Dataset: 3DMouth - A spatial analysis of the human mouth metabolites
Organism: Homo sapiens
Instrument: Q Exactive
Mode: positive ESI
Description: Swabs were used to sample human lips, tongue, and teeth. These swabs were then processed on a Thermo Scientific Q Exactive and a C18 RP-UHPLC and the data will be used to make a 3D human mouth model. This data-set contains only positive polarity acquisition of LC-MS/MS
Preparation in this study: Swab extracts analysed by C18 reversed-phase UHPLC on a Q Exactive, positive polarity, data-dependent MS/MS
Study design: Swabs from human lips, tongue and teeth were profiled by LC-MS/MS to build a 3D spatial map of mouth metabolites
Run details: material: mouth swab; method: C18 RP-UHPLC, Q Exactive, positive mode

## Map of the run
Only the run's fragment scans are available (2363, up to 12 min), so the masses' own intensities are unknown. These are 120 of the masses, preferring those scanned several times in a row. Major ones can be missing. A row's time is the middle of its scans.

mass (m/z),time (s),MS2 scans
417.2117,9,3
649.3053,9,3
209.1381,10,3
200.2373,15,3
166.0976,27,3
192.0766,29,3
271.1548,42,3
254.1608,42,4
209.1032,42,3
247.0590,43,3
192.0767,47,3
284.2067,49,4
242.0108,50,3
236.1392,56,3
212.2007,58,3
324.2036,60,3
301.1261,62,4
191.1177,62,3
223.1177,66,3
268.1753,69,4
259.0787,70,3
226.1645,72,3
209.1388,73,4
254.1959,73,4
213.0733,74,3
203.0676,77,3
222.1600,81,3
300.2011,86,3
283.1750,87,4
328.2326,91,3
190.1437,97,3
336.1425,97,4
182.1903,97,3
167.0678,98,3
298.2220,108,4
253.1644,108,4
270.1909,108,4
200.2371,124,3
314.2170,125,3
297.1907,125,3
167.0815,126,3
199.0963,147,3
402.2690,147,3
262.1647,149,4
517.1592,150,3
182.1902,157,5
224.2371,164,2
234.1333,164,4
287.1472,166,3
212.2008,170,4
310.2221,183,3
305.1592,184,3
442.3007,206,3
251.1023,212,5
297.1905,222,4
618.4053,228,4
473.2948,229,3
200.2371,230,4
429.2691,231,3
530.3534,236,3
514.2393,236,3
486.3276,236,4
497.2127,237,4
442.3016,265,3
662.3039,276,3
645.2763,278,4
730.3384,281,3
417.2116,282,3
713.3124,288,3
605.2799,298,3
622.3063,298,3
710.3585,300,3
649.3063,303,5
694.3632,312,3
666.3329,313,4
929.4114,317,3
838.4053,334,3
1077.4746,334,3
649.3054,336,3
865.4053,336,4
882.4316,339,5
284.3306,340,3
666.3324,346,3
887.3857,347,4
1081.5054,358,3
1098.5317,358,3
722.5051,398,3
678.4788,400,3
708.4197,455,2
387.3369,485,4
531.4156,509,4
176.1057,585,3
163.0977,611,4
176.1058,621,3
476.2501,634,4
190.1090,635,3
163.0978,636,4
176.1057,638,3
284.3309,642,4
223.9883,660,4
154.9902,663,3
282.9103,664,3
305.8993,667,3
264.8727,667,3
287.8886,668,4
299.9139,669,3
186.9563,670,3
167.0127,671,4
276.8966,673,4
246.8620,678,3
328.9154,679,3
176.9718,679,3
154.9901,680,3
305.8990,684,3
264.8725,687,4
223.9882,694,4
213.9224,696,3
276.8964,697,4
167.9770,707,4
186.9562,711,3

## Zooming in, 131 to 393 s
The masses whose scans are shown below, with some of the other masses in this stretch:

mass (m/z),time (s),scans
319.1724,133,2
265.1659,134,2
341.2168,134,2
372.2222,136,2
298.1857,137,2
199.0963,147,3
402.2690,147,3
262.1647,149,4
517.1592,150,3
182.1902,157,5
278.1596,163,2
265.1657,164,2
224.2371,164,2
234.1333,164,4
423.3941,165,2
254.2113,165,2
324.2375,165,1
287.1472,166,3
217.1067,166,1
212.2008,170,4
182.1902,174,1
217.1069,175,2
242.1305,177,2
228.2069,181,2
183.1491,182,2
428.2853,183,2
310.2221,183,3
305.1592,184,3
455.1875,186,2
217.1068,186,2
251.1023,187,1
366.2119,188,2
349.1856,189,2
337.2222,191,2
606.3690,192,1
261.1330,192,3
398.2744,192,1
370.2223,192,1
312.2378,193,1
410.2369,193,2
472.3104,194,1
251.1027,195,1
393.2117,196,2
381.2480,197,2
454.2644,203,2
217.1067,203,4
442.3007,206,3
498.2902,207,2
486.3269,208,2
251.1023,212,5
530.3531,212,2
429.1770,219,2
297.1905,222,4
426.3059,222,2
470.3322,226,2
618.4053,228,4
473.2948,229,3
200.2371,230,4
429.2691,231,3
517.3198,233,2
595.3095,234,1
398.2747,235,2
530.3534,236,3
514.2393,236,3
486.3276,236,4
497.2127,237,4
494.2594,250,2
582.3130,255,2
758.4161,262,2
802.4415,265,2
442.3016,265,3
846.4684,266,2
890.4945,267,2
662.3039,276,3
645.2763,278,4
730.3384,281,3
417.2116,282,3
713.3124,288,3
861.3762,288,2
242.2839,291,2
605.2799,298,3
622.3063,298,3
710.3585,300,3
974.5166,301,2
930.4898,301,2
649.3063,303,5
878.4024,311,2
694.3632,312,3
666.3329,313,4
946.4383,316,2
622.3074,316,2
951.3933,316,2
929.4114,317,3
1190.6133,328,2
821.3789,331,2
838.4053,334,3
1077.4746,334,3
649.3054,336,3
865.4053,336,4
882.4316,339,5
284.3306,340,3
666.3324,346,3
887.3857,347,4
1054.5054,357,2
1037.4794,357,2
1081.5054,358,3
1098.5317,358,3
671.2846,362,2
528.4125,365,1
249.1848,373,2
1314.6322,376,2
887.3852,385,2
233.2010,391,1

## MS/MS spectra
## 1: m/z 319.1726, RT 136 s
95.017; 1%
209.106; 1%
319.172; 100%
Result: The ion is C13H28NaO7+. Another ion of the same compound would help confirm this.

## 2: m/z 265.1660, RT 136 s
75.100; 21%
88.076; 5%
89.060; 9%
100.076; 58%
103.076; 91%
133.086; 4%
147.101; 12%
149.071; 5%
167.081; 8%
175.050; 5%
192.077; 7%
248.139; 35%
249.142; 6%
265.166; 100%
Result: Tentative composition C13H21N4O2+. This scan alone may not settle the call. (p = 0.76).
Peak assignments: 265.166: precursor | 248.139: C13H18N3O2+ loss of NH3 | 192.077: C9H10N3O2+ loss of C4H11N | 167.081: C8H11N2O2+ loss of C5H10N2 | 149.071: C8H9N2O+ loss of C5H12N2O | 103.076: C5H11O2+ loss of C8H10N4 | 100.076: C5H10NO+ loss of C8H11N3O | 88.076: C4H10NO+ loss of C9H11N3O

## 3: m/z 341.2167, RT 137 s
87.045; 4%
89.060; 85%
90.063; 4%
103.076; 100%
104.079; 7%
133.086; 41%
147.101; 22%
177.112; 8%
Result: Tentatively COCCOCCOCCOCCOCCOCCOCCO or a related isomer (C15H32O8, [M+H]+). (p = 0.52). Class: Organooxygen compounds.
Peak assignments: 177.112: C8H17O4+ loss of C7H16O4 | 147.101: C7H15O3+ loss of C8H18O5 | 103.076: C5H11O2+ | 89.060: C4H9O2+ | 87.045: C4H7O2+
Candidates for C15H32O8 [M+H]+, with the chance of each: 0.41 COCCOCCOCCOCCOCCOCCOCCO | 0.59 other

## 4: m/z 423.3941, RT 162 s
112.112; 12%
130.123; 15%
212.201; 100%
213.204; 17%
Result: The ion is C26H51N2O2+. (p = 0.99).
Peak assignments: 212.201: C13H26NO+ | 130.123: C7H16NO+ | 112.112: C7H14N+

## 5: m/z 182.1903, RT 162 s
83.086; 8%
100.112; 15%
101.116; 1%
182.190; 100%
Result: The ion is C12H24N+. (p = 1.00). Class: Organonitrogen compounds.
Peak assignments: 182.190: precursor | 100.112: C6H14N+ loss of C6H10 | 83.086: C6H11+ loss of C6H13N

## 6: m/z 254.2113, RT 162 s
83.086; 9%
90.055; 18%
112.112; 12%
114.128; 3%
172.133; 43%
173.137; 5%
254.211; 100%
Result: The ion is C15H28NO2+. (p = 0.94).
Peak assignments: 254.211: precursor | 172.133: C9H18NO2+ loss of C6H10 | 114.128: C7H16N+ loss of C8H12O2 | 112.112: C7H14N+ loss of C8H14O2 | 90.055: C3H8NO2+ loss of C12H20 | 83.086: C6H11+ loss of C9H17NO2

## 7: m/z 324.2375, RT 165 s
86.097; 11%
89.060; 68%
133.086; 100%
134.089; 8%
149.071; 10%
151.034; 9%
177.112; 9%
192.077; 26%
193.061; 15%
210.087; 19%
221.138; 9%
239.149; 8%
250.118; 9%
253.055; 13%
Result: The ion is C15H34NO6+. Another ion of the same compound would help confirm this. (p = 0.92).
Peak assignments: 239.149: C10H23O6+ loss of C5H11N | 221.138: C10H21O5+ loss of C5H13NO | 177.112: C8H17O4+ loss of C7H17NO2 | 89.060: C4H9O2+ | 86.097: C5H12N+

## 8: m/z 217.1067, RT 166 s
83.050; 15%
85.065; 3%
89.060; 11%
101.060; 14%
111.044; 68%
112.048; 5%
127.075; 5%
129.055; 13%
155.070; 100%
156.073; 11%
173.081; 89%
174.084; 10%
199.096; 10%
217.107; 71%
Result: The ion is C10H17O5+. Possibly formed in the source. (p = 0.99).
Peak assignments: 217.107: precursor | 199.096: C10H15O4+ loss of H2O | 173.081: C8H13O4+ loss of C2H4O | 129.055: C6H9O3+ loss of C4H8O2 | 127.075: C7H11O2+ loss of C3H6O3 | 111.044: C6H7O2+ loss of C4H10O3 | 101.060: C5H9O2+ loss of C5H8O3 | 89.060: C4H9O2+ loss of C6H8O3 | 83.050: C5H7O+ loss of C5H10O4

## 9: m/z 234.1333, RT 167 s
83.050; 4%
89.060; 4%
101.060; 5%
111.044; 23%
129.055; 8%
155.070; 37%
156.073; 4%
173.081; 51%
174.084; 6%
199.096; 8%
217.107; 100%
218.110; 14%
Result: The ion is C10H20NO5+. (p = 1.00).
Peak assignments: 217.107: C10H17O5+ loss of NH3 | 199.096: C10H15O4+ loss of H2O + NH3 | 173.081: C8H13O4+ loss of C2H7NO | 129.055: C6H9O3+ loss of C4H11NO2 | 111.044: C6H7O2+ | 101.060: C5H9O2+ loss of C5H11NO3 | 89.060: C4H9O2+ loss of C6H11NO3

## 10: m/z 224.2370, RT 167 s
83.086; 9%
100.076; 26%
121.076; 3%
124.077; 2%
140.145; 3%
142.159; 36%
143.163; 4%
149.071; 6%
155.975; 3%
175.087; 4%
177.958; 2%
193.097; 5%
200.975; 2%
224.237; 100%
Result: Ion C15H30N+, likely [M+H]+ of C15H29N; structure open. (p = 0.94).
Peak assignments: 224.237: precursor | 142.159: C9H20N+ loss of C6H10 | 140.145: C9H18N+ loss of C6H12 | 83.086: C6H11+ loss of C9H19N

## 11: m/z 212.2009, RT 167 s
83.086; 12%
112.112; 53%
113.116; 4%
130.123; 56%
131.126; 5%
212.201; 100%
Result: Ion C13H26NO+, likely [M+H]+ of C13H25NO; structure open. (p = 0.98).
Peak assignments: 212.201: precursor | 130.123: C7H16NO+ loss of C6H10 | 112.112: C7H14N+ loss of C6H12O | 83.086: C6H11+ loss of C7H15NO
Candidates for C13H25NO [M+H]+, with the chance of each: 0.09 N-cyclohexyl-N-methylcyclohexanamine oxide, C[N+]([O-])(C1CCCCC1)C1CCCCC1 (in silico) | 0.07 2-[cyclohexyl(methyl)amino]cyclohexan-1-ol, CN(C1CCCCC1)C1CCCCC1O | 0.84 other

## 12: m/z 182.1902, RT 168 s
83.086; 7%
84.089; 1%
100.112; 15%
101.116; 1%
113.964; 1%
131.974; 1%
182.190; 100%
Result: The ion is C12H24N+. (p = 1.00). Class: Organonitrogen compounds.
Peak assignments: 182.190: precursor | 100.112: C6H14N+ loss of C6H10 | 83.086: C6H11+ loss of C6H13N

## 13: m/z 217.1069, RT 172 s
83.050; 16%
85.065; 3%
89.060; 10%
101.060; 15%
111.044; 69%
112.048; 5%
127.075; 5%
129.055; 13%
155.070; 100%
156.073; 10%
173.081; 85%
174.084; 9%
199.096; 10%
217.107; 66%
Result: The ion is C10H17O5+. (p = 0.99).
Peak assignments: 217.107: precursor | 199.096: C10H15O4+ loss of H2O | 173.081: C8H13O4+ loss of C2H4O | 129.055: C6H9O3+ loss of C4H8O2 | 127.075: C7H11O2+ loss of C3H6O3 | 111.044: C6H7O2+ loss of C4H10O3 | 101.060: C5H9O2+ loss of C5H8O3 | 89.060: C4H9O2+ loss of C6H8O3 | 83.050: C5H7O+ loss of C5H10O4

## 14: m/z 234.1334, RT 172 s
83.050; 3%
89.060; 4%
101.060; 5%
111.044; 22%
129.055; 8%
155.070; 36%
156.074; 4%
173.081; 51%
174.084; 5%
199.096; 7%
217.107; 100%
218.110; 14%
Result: The ion is C10H20NO5+. (p = 1.00).
Peak assignments: 217.107: C10H17O5+ loss of NH3 | 199.096: C10H15O4+ loss of H2O + NH3 | 173.081: C8H13O4+ loss of C2H7NO | 129.055: C6H9O3+ loss of C4H11NO2 | 111.044: C6H7O2+ | 101.060: C5H9O2+ loss of C5H11NO3 | 89.060: C4H9O2+ loss of C6H11NO3

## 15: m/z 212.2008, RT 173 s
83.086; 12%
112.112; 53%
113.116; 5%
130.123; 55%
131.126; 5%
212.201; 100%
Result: Ion C13H26NO+, likely [M+H]+ of C13H25NO; structure open. (p = 0.98).
Peak assignments: 212.201: precursor | 130.123: C7H16NO+ loss of C6H10 | 112.112: C7H14N+ loss of C6H12O | 83.086: C6H11+ loss of C7H15NO
Candidates for C13H25NO [M+H]+, with the chance of each: 0.09 N-cyclohexyl-N-methylcyclohexanamine oxide, C[N+]([O-])(C1CCCCC1)C1CCCCC1 (in silico) | 0.07 2-[cyclohexyl(methyl)amino]cyclohexan-1-ol, CN(C1CCCCC1)C1CCCCC1O | 0.84 other

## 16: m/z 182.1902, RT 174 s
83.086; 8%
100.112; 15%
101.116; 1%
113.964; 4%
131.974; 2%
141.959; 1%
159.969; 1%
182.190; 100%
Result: The ion is C12H24N+. (p = 1.00). Class: Organonitrogen compounds.
Peak assignments: 182.190: precursor | 100.112: C6H14N+ loss of C6H10 | 83.086: C6H11+ loss of C6H13N

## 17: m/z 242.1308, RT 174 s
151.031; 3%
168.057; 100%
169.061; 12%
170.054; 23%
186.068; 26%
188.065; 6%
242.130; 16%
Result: Best structure, with high confidence: threo-Dihydrobupropion, CC(NC(C)(C)C)C(O)c1cccc(Cl)c1 (C13H20ClNO, [M+H]+). (p = 0.96). Class: Benzene and substituted derivatives.
Peak assignments: 242.130: precursor | 186.068: C9H13ClNO+ (*NC(C)C(O)c1cccc(Cl)c1) | 168.057: C9H11ClN+ loss of C4H10O
Candidates for C13H20ClNO [M+H]+, with the chance of each: 0.96 threo-Dihydrobupropion, CC(NC(C)(C)C)C(O)c1cccc(Cl)c1 | 0.04 other

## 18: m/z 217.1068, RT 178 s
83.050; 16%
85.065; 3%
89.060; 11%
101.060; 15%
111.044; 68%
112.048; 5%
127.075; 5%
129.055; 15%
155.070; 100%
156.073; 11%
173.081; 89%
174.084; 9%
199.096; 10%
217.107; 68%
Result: The ion is C10H17O5+. (p = 0.99).
Peak assignments: 217.107: precursor | 199.096: C10H15O4+ loss of H2O | 173.081: C8H13O4+ loss of C2H4O | 129.055: C6H9O3+ loss of C4H8O2 | 127.075: C7H11O2+ loss of C3H6O3 | 111.044: C6H7O2+ loss of C4H10O3 | 101.060: C5H9O2+ loss of C5H8O3 | 89.060: C4H9O2+ loss of C6H8O3 | 83.050: C5H7O+ loss of C5H10O4

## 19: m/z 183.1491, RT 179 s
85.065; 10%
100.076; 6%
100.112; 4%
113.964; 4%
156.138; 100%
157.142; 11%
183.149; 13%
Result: Ion C10H19N2O+, likely [M+H]+ of C10H18N2O; structure open. (p = 0.98).
Peak assignments: 183.149: precursor | 156.138: C9H18NO+ loss of HCN | 100.076: C5H10NO+ loss of C5H9N | 85.065: C5H9O+ loss of C5H10N2

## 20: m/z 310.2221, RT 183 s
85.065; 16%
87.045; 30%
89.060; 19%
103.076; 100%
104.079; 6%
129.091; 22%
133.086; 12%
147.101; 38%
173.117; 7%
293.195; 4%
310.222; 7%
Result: Ion C14H32NO6+, likely [M+NH4]+ of C14H28O6; structure open. (p = 0.99). Class: Organooxygen compounds.
Peak assignments: 310.222: precursor | 293.195: C14H29O6+ loss of NH3 | 147.101: C7H15O3+ loss of C7H17NO3 | 129.091: C7H13O2+ | 103.076: C5H11O2+ | 89.060: C4H9O2+ | 87.045: C4H7O2+ | 85.065: C5H9O+
Candidates for C14H28O6 [M+NH4]+, with the chance of each: 0.44 C=CCOCCOCCOCCOCCOCCOC | 0.56 other

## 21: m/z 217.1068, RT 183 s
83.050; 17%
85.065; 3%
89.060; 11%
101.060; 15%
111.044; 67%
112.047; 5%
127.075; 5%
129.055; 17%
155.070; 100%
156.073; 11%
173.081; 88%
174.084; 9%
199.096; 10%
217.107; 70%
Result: The ion is C10H17O5+. Possibly formed in the source. (p = 0.99).
Peak assignments: 217.107: precursor | 199.096: C10H15O4+ loss of H2O | 173.081: C8H13O4+ loss of C2H4O | 129.055: C6H9O3+ loss of C4H8O2 | 127.075: C7H11O2+ loss of C3H6O3 | 111.044: C6H7O2+ loss of C4H10O3 | 101.060: C5H9O2+ loss of C5H8O3 | 89.060: C4H9O2+ loss of C6H8O3 | 83.050: C5H7O+ loss of C5H10O4

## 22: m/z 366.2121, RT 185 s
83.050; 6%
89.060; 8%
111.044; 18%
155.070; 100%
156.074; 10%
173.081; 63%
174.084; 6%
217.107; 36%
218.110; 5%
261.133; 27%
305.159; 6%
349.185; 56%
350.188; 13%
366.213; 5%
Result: Ion C16H32NO8+, likely [M+NH4]+ of C16H28O8; structure open. (p = 0.99).
Peak assignments: 366.213: precursor | 349.185: C16H29O8+ loss of NH3 | 305.159: C14H25O7+ loss of C2H7NO | 261.133: C12H21O6+ loss of C4H11NO2 | 217.107: C10H17O5+ loss of C6H15NO3 | 173.081: C8H13O4+ loss of C8H19NO4 | 111.044: C6H7O2+ | 89.060: C4H9O2+ | 83.050: C5H7O+

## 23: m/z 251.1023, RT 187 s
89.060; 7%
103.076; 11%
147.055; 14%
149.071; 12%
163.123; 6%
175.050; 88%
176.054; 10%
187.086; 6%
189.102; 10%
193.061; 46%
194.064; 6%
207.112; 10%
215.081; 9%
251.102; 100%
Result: Ion C12H15N2O4+, likely [M+H]+ of C12H14N2O4; structure open. (p = 0.97).
Peak assignments: 251.102: precursor | 215.081: C12H11N2O2+ loss of 2 H2O | 207.112: C11H15N2O2+ loss of CO2 | 193.061: C9H9N2O3+ loss of C3H6O | 189.102: C11H13N2O+ loss of CH2O3 | 187.086: C11H11N2O+ loss of CH2O2 + H2O | 175.050: C9H7N2O2+ loss of C3H8O2 | 163.123: C10H15N2+ loss of C2O4 | 149.071: C8H9N2O+ loss of C4H6O3 | 147.055: C8H7N2O+ loss of C4H8O3 | 103.076: C5H11O2+ loss of C7H4N2O2 | 89.060: C4H9O2+ loss of C8H6N2O2

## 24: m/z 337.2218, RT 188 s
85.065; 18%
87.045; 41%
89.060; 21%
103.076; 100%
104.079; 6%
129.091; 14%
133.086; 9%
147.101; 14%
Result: Ion C16H33O7+, likely [M+H]+ of C16H32O7; structure open. (p = 0.96). Class: Organooxygen compounds.
Peak assignments: 147.101: C7H15O3+ loss of C9H18O4 | 129.091: C7H13O2+ | 103.076: C5H11O2+ | 89.060: C4H9O2+ | 87.045: C4H7O2+ | 85.065: C5H9O+
Candidates for C16H32O7 [M+H]+, with the chance of each: 0.45 C=CCOCCOCCOCCOCCOCCOCCOC | 0.55 other

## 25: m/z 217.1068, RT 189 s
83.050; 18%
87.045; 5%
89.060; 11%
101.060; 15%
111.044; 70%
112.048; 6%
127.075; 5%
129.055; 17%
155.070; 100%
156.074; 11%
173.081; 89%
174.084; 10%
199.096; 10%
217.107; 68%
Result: The ion is C10H17O5+. Possibly formed in the source. (p = 0.99).
Peak assignments: 217.107: precursor | 199.096: C10H15O4+ loss of H2O | 173.081: C8H13O4+ loss of C2H4O | 129.055: C6H9O3+ loss of C4H8O2 | 127.075: C7H11O2+ loss of C3H6O3 | 111.044: C6H7O2+ loss of C4H10O3 | 101.060: C5H9O2+ loss of C5H8O3 | 89.060: C4H9O2+ loss of C6H8O3 | 87.045: C4H7O2+ loss of C6H10O3 | 83.050: C5H7O+ loss of C5H10O4

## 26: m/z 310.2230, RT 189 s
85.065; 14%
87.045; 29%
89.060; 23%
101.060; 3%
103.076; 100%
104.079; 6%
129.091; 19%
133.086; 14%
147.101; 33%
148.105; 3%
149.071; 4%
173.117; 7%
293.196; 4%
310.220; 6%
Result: Ion C14H32NO6+, likely [M+NH4]+ of C14H28O6; structure open. (p = 0.98). Class: Organooxygen compounds.
Peak assignments: 310.220: precursor | 147.101: C7H15O3+ loss of C7H17NO3 | 129.091: C7H13O2+ | 103.076: C5H11O2+ | 89.060: C4H9O2+ | 87.045: C4H7O2+ | 85.065: C5H9O+
Candidates for C14H28O6 [M+NH4]+, with the chance of each: 0.44 C=CCOCCOCCOCCOCCOCCOC | 0.56 other

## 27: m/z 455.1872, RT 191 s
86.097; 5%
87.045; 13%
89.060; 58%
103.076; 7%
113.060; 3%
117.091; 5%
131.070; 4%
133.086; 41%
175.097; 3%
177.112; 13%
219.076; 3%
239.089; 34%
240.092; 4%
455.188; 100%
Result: The ion is C20H32NaO10+. (p = 0.92). Class: Carboxylic acids and derivatives. Another ion of the same compound would help confirm this.
Peak assignments: 455.188: precursor | 177.112: C8H17O4+ | 175.097: C8H15O4+ | 131.070: C6H11O3+ | 117.091: C6H13O2+ | 113.060: C6H9O2+ | 103.076: C5H11O2+ | 89.060: C4H9O2+ | 87.045: C4H7O2+

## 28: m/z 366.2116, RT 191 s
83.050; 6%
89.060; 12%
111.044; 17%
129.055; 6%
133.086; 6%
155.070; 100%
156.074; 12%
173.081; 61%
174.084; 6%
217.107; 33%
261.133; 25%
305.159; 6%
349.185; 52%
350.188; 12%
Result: Ion C16H32NO8+, likely [M+NH4]+ of C16H28O8; structure open. (p = 0.99).
Peak assignments: 349.185: C16H29O8+ loss of NH3 | 305.159: C14H25O7+ loss of C2H7NO | 261.133: C12H21O6+ loss of C4H11NO2 | 217.107: C10H17O5+ loss of C6H15NO3 | 173.081: C8H13O4+ loss of C8H19NO4 | 129.055: C6H9O3+ | 111.044: C6H7O2+ | 89.060: C4H9O2+ | 83.050: C5H7O+

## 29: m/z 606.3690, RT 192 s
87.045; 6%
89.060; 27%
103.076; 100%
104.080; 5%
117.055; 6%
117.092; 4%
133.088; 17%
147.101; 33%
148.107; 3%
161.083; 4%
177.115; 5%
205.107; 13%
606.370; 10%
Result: Ion C26H56NO14+, likely [M+NH4]+ of C26H52O14; structure open. (p = 0.99). Class: Carboxylic acids and derivatives.
Peak assignments: 606.370: precursor | 205.107: C9H17O5+ | 147.101: C7H15O3+ | 117.055: C5H9O3+ | 103.076: C5H11O2+ | 89.060: C4H9O2+ | 87.045: C4H7O2+

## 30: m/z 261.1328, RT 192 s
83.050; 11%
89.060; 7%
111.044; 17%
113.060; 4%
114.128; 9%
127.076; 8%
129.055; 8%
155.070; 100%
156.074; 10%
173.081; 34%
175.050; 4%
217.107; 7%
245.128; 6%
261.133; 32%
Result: The ion is C12H21O6+. Possibly formed in the source. (p = 0.90).
Peak assignments: 261.133: precursor | 217.107: C10H17O5+ loss of C2H4O | 173.081: C8H13O4+ loss of C4H8O2 | 129.055: C6H9O3+ loss of C6H12O3 | 127.076: C7H11O2+ loss of C5H10O4 | 111.044: C6H7O2+ loss of C6H14O4 | 89.060: C4H9O2+ loss of C8H12O4 | 83.050: C5H7O+ loss of C7H14O5

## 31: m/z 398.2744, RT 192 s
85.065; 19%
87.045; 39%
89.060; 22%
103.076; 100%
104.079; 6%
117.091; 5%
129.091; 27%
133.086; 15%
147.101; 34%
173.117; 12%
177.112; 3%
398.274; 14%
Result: Tentatively C=CCOCCOCCOCCOCCOCCOCCOCCOC (C18H36O8, [M+NH4]+). (p = 0.69). Class: Organooxygen compounds.
Peak assignments: 398.274: precursor | 173.117: C9H17O3+ | 147.101: C7H15O3+ | 129.091: C7H13O2+ | 117.091: C6H13O2+ | 103.076: C5H11O2+ | 89.060: C4H9O2+ | 87.045: C4H7O2+ | 85.065: C5H9O+
Candidates for C18H36O8 [M+NH4]+, with the chance of each: 0.69 C=CCOCCOCCOCCOCCOCCOCCOCCOC | 0.31 other

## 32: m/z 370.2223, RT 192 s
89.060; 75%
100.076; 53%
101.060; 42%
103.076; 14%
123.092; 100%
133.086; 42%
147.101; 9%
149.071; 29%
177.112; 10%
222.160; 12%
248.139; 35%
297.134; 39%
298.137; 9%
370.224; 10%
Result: Ion C20H28N5O2+, likely [M+H]+ of C20H27N5O2; structure open. (p = 0.90).
Peak assignments: 370.224: precursor | 297.134: C16H17N4O2+ loss of C4H11N | 248.139: C13H18N3O2+ loss of C7H10N2 | 222.160: C12H20N3O+ loss of C8H8N2O | 149.071: C8H9N2O+ | 123.092: C7H11N2+ | 103.076: C5H11O2+ | 101.060: C5H9O2+ | 100.076: C5H10NO+

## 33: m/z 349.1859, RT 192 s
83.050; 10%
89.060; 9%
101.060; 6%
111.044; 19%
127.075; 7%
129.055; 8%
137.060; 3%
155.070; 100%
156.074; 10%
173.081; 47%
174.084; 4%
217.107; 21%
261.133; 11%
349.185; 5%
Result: Elutes with scan 22, and the two masses fit one molecule, C16H28O8, as [M+NH4]+ there and [M+H]+ here. So this ion is probably C16H29O8+.
Peak assignments: 349.185: precursor | 261.133: C12H21O6+ loss of C4H8O2 | 217.107: C10H17O5+ loss of C6H12O3 | 173.081: C8H13O4+ loss of C8H16O4 | 129.055: C6H9O3+ | 127.075: C7H11O2+ | 111.044: C6H7O2+ | 101.060: C5H9O2+ | 89.060: C4H9O2+ | 83.050: C5H7O+

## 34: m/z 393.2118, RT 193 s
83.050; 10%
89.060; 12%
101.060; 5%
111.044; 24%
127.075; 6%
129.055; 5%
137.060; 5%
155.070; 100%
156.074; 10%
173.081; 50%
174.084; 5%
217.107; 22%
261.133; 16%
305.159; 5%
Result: Ion C18H33O9+, likely [M+H]+ of C18H32O9; structure open. (p = 0.90).
Peak assignments: 305.159: C14H25O7+ loss of C4H8O2 | 261.133: C12H21O6+ loss of C6H12O3 | 217.107: C10H17O5+ loss of C8H16O4 | 173.081: C8H13O4+ | 137.060: C8H9O2+ | 129.055: C6H9O3+ | 127.075: C7H11O2+ | 111.044: C6H7O2+ | 101.060: C5H9O2+ | 89.060: C4H9O2+ | 83.050: C5H7O+

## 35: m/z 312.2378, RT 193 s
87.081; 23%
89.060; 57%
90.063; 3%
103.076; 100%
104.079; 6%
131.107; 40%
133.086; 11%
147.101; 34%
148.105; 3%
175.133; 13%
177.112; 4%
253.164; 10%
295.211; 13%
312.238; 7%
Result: Ion C14H34NO6+, likely [M+NH4]+ of C14H30O6; structure open. (p = 0.99). Class: Organooxygen compounds.
Peak assignments: 312.238: precursor | 295.211: C14H31O6+ loss of NH3 | 253.164: C11H25O6+ loss of C3H9N | 147.101: C7H15O3+ | 131.107: C7H15O2+ | 103.076: C5H11O2+ | 89.060: C4H9O2+ | 87.081: C5H11O+
Candidates for C14H30O6 [M+NH4]+, with the chance of each: 0.26 CCCOCCOCCOCCOCCOCCOC | 0.06 COCCOCCOCCOCCOCCOC(C)C | 0.68 other

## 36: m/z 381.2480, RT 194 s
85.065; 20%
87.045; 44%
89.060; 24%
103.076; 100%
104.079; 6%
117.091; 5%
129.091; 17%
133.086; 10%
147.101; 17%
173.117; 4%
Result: Comes out with scan 31, and together they fit one molecule, C18H36O8, as [M+NH4]+ there and [M+H]+ here. That would make the ion C18H37O8+.
Peak assignments: 147.101: C7H15O3+ | 129.091: C7H13O2+ | 117.091: C6H13O2+ | 103.076: C5H11O2+ | 89.060: C4H9O2+ | 87.045: C4H7O2+ | 85.065: C5H9O+
Candidates for C18H36O8 [M+H]+, with the chance of each: 0.43 C=CCOCCOCCOCCOCCOCCOCCOCCOC | 0.03 C=C(C)OCCOCCOCCOCCOCCOCCOCCOC (in silico) | 0.54 other

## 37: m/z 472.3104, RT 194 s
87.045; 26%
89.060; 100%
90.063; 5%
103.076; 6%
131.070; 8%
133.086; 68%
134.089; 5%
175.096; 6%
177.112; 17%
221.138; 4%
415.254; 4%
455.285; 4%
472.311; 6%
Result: Ion C21H46NO10+, likely [M+NH4]+ of C21H42O10; structure open. (p = 0.92). Class: Organooxygen compounds.
Peak assignments: 472.311: precursor | 415.254: C18H39O10+ loss of C3H7N | 177.112: C8H17O4+ | 175.096: C8H15O4+ | 131.070: C6H11O3+ | 103.076: C5H11O2+ | 89.060: C4H9O2+ | 87.045: C4H7O2+
Candidates for C21H42O10 [M+NH4]+, with the chance of each: 0.08 C=C(C)OCCOCCOCCOCCOCCOCCOCCOCCOCCO (in silico) | 0.04 CC1(C)OCCOCCOCCOCCOCCOCCOCCOCCOCCO1 (in silico) | 0.88 other

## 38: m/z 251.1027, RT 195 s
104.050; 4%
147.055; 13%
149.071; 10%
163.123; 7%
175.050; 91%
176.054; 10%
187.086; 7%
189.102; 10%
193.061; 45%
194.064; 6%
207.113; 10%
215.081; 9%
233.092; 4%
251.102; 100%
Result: Ion C12H15N2O4+, likely [M+H]+ of C12H14N2O4; structure open. (p = 0.98).
Peak assignments: 251.102: precursor | 233.092: C12H13N2O3+ loss of H2O | 215.081: C12H11N2O2+ loss of 2 H2O | 207.113: C11H15N2O2+ loss of CO2 | 193.061: C9H9N2O3+ loss of C3H6O | 189.102: C11H13N2O+ loss of CH2O3 | 187.086: C11H11N2O+ loss of CH2O2 + H2O | 175.050: C9H7N2O2+ loss of C3H8O2 | 163.123: C10H15N2+ loss of C2O4 | 149.071: C8H9N2O+ loss of C4H6O3 | 147.055: C8H7N2O+ loss of C4H8O3 | 104.050: C7H6N+ loss of C5H9NO4

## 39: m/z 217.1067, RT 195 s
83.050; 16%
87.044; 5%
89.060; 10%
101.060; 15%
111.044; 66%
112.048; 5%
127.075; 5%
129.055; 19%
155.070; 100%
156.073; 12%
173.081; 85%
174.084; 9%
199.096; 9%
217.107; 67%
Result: The ion is C10H17O5+. (p = 0.99).
Peak assignments: 217.107: precursor | 199.096: C10H15O4+ loss of H2O | 173.081: C8H13O4+ loss of C2H4O | 129.055: C6H9O3+ loss of C4H8O2 | 127.075: C7H11O2+ loss of C3H6O3 | 111.044: C6H7O2+ loss of C4H10O3 | 101.060: C5H9O2+ loss of C5H8O3 | 89.060: C4H9O2+ loss of C6H8O3 | 87.044: C4H7O2+ loss of C6H10O3 | 83.050: C5H7O+ loss of C5H10O4

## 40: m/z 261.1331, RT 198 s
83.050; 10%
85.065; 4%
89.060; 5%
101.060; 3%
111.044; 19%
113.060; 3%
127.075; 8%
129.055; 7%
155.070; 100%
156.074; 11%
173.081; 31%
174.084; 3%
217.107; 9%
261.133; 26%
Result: The ion is C12H21O6+. Possibly formed in the source. (p = 0.91).
Peak assignments: 261.133: precursor | 217.107: C10H17O5+ loss of C2H4O | 173.081: C8H13O4+ loss of C4H8O2 | 129.055: C6H9O3+ loss of C6H12O3 | 127.075: C7H11O2+ loss of C5H10O4 | 111.044: C6H7O2+ loss of C6H14O4 | 89.060: C4H9O2+ loss of C8H12O4 | 83.050: C5H7O+ loss of C7H14O5

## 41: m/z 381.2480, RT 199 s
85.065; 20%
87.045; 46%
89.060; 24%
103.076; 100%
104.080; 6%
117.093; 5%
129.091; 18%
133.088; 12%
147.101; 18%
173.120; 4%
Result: Elutes with scan 31, and the two masses fit one molecule, C18H36O8, as [M+NH4]+ there and [M+H]+ here. That would make the ion C18H37O8+.
Peak assignments: 173.120: C9H17O3+ | 147.101: C7H15O3+ | 129.091: C7H13O2+ | 117.093: C6H13O2+ | 103.076: C5H11O2+ | 89.060: C4H9O2+ | 87.045: C4H7O2+ | 85.065: C5H9O+
Candidates for C18H36O8 [M+H]+, with the chance of each: 0.43 C=CCOCCOCCOCCOCCOCCOCCOCCOC | 0.03 C=C(C)OCCOCCOCCOCCOCCOCCOCCOC (in silico) | 0.54 other

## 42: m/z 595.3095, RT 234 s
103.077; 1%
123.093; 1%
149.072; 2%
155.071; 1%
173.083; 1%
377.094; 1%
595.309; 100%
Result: Ion C26H52KO12+, likely [M+K]+ of C26H52O12; structure open. (p = 0.90). Class: Organooxygen compounds. Another ion of the same compound would help confirm this.
Peak assignments: 595.309: precursor | 173.083: C8H13O4+ | 149.072: C8H14K+ | 103.077: C5H11O2+

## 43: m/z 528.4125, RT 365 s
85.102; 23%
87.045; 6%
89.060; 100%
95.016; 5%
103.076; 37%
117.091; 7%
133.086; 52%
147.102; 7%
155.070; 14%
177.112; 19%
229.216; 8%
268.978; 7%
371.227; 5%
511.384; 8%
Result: Ion C26H58NO9+, likely [M+NH4]+ of C26H54O9; structure open. (p = 0.91). Class: Organooxygen compounds.
Peak assignments: 511.384: C26H55O9+ loss of NH3 | 371.227: C16H35O9+ loss of C10H23N | 229.216: C14H29O2+ | 177.112: C8H17O4+ | 147.102: C7H15O3+ | 117.091: C6H13O2+ | 103.076: C5H11O2+ | 89.060: C4H9O2+ | 87.045: C4H7O2+ | 85.102: C6H13+
Candidates for C26H54O9 [M+NH4]+, with the chance of each: 0.47 CCCCCCCCCCOCCOCCOCCOCCOCCOCCOCCOCCO | 0.08 CC(C)CCCCCCCOCCOCCOCCOCCOCCOCCOCCOCCO | 0.04 CCCCCC(CCC)COCCOCCOCCOCCOCCOCCOCCOCCO | 0.41 other

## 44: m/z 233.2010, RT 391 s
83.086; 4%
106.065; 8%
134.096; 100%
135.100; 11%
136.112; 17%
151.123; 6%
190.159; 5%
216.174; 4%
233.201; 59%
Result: Ion C15H25N2+, likely [M+H]+ of C15H24N2; structure open. (p = 0.96).
Peak assignments: 233.201: precursor | 216.174: C15H22N+ loss of NH3 | 190.159: C13H20N+ loss of C2H5N | 151.123: C9H15N2+ loss of C6H10 | 136.112: C9H14N+ loss of C6H11N | 134.096: C9H12N+ loss of C6H13N | 106.065: C7H8N+ loss of C8H17N

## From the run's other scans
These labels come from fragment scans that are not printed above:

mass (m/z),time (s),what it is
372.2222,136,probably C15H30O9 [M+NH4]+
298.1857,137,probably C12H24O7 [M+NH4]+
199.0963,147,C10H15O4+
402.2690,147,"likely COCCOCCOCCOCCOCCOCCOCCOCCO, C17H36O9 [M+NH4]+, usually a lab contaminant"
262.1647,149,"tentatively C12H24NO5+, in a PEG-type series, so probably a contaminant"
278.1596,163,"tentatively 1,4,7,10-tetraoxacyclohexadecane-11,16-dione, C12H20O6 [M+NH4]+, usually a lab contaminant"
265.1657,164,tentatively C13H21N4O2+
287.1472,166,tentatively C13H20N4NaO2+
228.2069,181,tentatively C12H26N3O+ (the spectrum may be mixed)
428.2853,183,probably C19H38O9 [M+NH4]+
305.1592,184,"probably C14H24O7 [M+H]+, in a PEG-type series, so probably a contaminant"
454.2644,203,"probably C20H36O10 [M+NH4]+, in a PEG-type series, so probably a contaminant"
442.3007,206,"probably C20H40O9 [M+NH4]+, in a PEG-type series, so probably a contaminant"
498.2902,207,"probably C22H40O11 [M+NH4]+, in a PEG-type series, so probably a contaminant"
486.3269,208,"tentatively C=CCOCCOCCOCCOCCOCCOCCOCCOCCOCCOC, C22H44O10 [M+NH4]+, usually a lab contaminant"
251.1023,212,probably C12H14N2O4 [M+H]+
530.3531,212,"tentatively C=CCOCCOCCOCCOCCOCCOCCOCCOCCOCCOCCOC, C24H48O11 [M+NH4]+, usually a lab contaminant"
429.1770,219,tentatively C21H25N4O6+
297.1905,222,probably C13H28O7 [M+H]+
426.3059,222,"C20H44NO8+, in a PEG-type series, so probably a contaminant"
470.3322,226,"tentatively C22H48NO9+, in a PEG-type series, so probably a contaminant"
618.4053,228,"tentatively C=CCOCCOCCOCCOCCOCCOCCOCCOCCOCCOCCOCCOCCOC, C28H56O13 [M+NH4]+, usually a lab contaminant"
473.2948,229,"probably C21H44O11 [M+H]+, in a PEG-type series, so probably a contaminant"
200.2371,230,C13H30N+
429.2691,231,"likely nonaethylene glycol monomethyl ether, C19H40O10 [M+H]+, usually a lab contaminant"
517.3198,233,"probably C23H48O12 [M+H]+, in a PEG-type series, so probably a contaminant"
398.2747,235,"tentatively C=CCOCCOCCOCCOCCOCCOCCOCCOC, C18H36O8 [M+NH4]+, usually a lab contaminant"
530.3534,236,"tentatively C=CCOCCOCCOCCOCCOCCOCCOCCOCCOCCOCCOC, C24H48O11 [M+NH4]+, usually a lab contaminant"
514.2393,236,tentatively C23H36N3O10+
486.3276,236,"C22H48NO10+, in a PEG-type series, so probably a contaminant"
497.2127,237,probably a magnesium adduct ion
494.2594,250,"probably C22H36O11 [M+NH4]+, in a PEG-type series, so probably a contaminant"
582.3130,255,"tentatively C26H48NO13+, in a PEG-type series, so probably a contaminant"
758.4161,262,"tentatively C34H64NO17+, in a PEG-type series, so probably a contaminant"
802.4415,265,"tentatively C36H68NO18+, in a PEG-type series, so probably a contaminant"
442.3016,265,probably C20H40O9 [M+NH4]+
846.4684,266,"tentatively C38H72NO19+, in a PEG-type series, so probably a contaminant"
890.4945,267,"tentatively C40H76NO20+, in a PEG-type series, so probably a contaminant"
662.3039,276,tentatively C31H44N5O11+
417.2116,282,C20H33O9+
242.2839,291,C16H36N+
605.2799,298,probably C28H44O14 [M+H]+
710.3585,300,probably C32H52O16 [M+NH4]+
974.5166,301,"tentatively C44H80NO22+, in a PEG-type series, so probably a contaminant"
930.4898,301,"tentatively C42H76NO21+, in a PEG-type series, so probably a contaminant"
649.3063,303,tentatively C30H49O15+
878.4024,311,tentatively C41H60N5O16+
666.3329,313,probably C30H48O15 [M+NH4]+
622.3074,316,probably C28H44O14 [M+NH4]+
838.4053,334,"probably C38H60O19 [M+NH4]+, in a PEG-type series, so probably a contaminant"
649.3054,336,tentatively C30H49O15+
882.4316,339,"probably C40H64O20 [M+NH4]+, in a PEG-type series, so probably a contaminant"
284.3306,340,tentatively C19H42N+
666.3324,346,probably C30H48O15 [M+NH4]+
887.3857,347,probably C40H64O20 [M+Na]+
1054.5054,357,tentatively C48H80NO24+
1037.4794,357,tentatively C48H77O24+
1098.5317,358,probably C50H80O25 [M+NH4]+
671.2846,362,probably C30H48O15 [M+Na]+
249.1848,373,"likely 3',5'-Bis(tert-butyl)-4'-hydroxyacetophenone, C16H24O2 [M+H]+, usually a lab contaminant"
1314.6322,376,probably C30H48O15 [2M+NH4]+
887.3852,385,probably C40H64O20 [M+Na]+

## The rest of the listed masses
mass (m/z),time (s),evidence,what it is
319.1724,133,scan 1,probably C13H28NaO7+
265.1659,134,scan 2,tentatively C13H21N4O2+
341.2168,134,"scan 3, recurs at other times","tentatively COCCOCCOCCOCCOCCOCCOCCO or an isomer, C15H32O8 [M+H]+, usually a lab contaminant (perhaps background, or a peak's tail)"
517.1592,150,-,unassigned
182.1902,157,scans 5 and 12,C12H24N+
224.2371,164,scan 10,probably C15H29N [M+H]+
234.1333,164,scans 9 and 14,"C10H20NO5+, in a PEG-type series, so probably a contaminant"
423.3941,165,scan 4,C26H51N2O2+
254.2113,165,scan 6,C15H28NO2+
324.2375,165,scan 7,probably C15H34NO6+
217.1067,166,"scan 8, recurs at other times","C10H17O5+ (perhaps background, or a peak's tail)"
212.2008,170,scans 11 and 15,probably C13H25NO [M+H]+
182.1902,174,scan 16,C12H24N+
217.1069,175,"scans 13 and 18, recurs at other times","C10H17O5+ (perhaps background, or a peak's tail)"
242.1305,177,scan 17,"threo-Dihydrobupropion, C13H20ClNO [M+H]+"
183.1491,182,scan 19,probably C10H18N2O [M+H]+
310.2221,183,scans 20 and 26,"probably C14H28O6 [M+NH4]+, in a PEG-type series, so probably a contaminant"
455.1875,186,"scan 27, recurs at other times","probably C20H32NaO10+ (perhaps background, or a peak's tail)"
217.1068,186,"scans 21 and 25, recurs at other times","C10H17O5+ (perhaps background, or a peak's tail)"
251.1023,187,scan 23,probably C12H14N2O4 [M+H]+
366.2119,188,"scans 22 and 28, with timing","probably [M+NH4]+ of the molecule that gives 349.1856 (C16H28O8), in a PEG-type series, so probably a contaminant"
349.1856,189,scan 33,"probably C16H28O8 [M+H]+, in a PEG-type series, so probably a contaminant"
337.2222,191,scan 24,"probably C16H32O7 [M+H]+, in a PEG-type series, so probably a contaminant"
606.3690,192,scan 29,"probably C26H52O14 [M+NH4]+, in a PEG-type series, so probably a contaminant"
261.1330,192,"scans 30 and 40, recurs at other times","probably C12H21O6+ (perhaps background, or a peak's tail)"
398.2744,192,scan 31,"tentatively C=CCOCCOCCOCCOCCOCCOCCOCCOC, C18H36O8 [M+NH4]+, usually a lab contaminant"
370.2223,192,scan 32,probably C20H27N5O2 [M+H]+
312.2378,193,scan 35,"probably C14H30O6 [M+NH4]+, in a PEG-type series, so probably a contaminant"
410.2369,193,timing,"probably [M+NH4]+ of the molecule that gives 393.2117 (C18H32O9), in a PEG-type series, so probably a contaminant"
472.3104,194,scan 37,probably C21H42O10 [M+NH4]+
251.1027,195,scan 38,probably C12H14N2O4 [M+H]+
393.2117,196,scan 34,"probably C18H32O9 [M+H]+, in a PEG-type series, so probably a contaminant"
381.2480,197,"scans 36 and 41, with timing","probably [M+H]+ of the molecule that gives 398.2744 (tentatively C=CCOCCOCCOCCOCCOCCOCCOCCOC), usually a lab contaminant"
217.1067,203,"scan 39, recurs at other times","C10H17O5+ (perhaps background, or a peak's tail)"
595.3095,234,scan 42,probably C26H52O12 [M+K]+
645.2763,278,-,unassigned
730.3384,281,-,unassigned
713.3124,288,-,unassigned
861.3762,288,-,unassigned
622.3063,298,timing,probably [M+NH4]+ of the molecule that gives 605.2799 (C28H44O14)
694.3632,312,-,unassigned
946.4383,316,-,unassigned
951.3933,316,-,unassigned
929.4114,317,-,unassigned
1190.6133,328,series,"probably an ethoxylated polymer, one of a series with steps of C2H4O"
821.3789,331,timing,"probably [M+H]+ of the molecule that gives 838.4053 (C38H60O19), in a PEG-type series, so probably a contaminant"
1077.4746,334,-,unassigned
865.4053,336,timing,"probably [M+H]+ of the molecule that gives 882.4316 (C40H64O20), in a PEG-type series, so probably a contaminant"
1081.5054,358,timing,probably [M+H]+ of the molecule that gives 1098.5317 (C50H80O25)
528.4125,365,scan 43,probably C26H54O9 [M+NH4]+
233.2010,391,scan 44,probably C15H24N2 [M+H]+

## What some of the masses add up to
- At 189 s, 2 masses probably come from one molecule, C16H28O8, in a PEG-type series, so probably a contaminant: 349.1856 [M+H]+ and 366.2119 [M+NH4]+.
- At 192 s, 2 masses probably come from one molecule, tentatively C=CCOCCOCCOCCOCCOCCOCCOCCOC (C18H36O8), usually a lab contaminant: 398.2744 [M+NH4]+ and 381.2480 [M+H]+.
- At 196 s, 2 masses probably come from one molecule, C18H32O9, in a PEG-type series, so probably a contaminant: 393.2117 [M+H]+ and 410.2369 [M+NH4]+.
- At 298 s, 2 masses probably come from one molecule, C28H44O14: 605.2799 [M+H]+ and 622.3063 [M+NH4]+.
- At 334 s, 2 masses probably come from one molecule, C38H60O19, in a PEG-type series, so probably a contaminant: 838.4053 [M+NH4]+ and 821.3789 [M+H]+.
- At 339 s, 2 masses probably come from one molecule, C40H64O20, in a PEG-type series, so probably a contaminant: 882.4316 [M+NH4]+ and 865.4053 [M+H]+.
- At 358 s, 2 masses probably come from one molecule, C50H80O25: 1098.5317 [M+NH4]+ and 1081.5054 [M+H]+.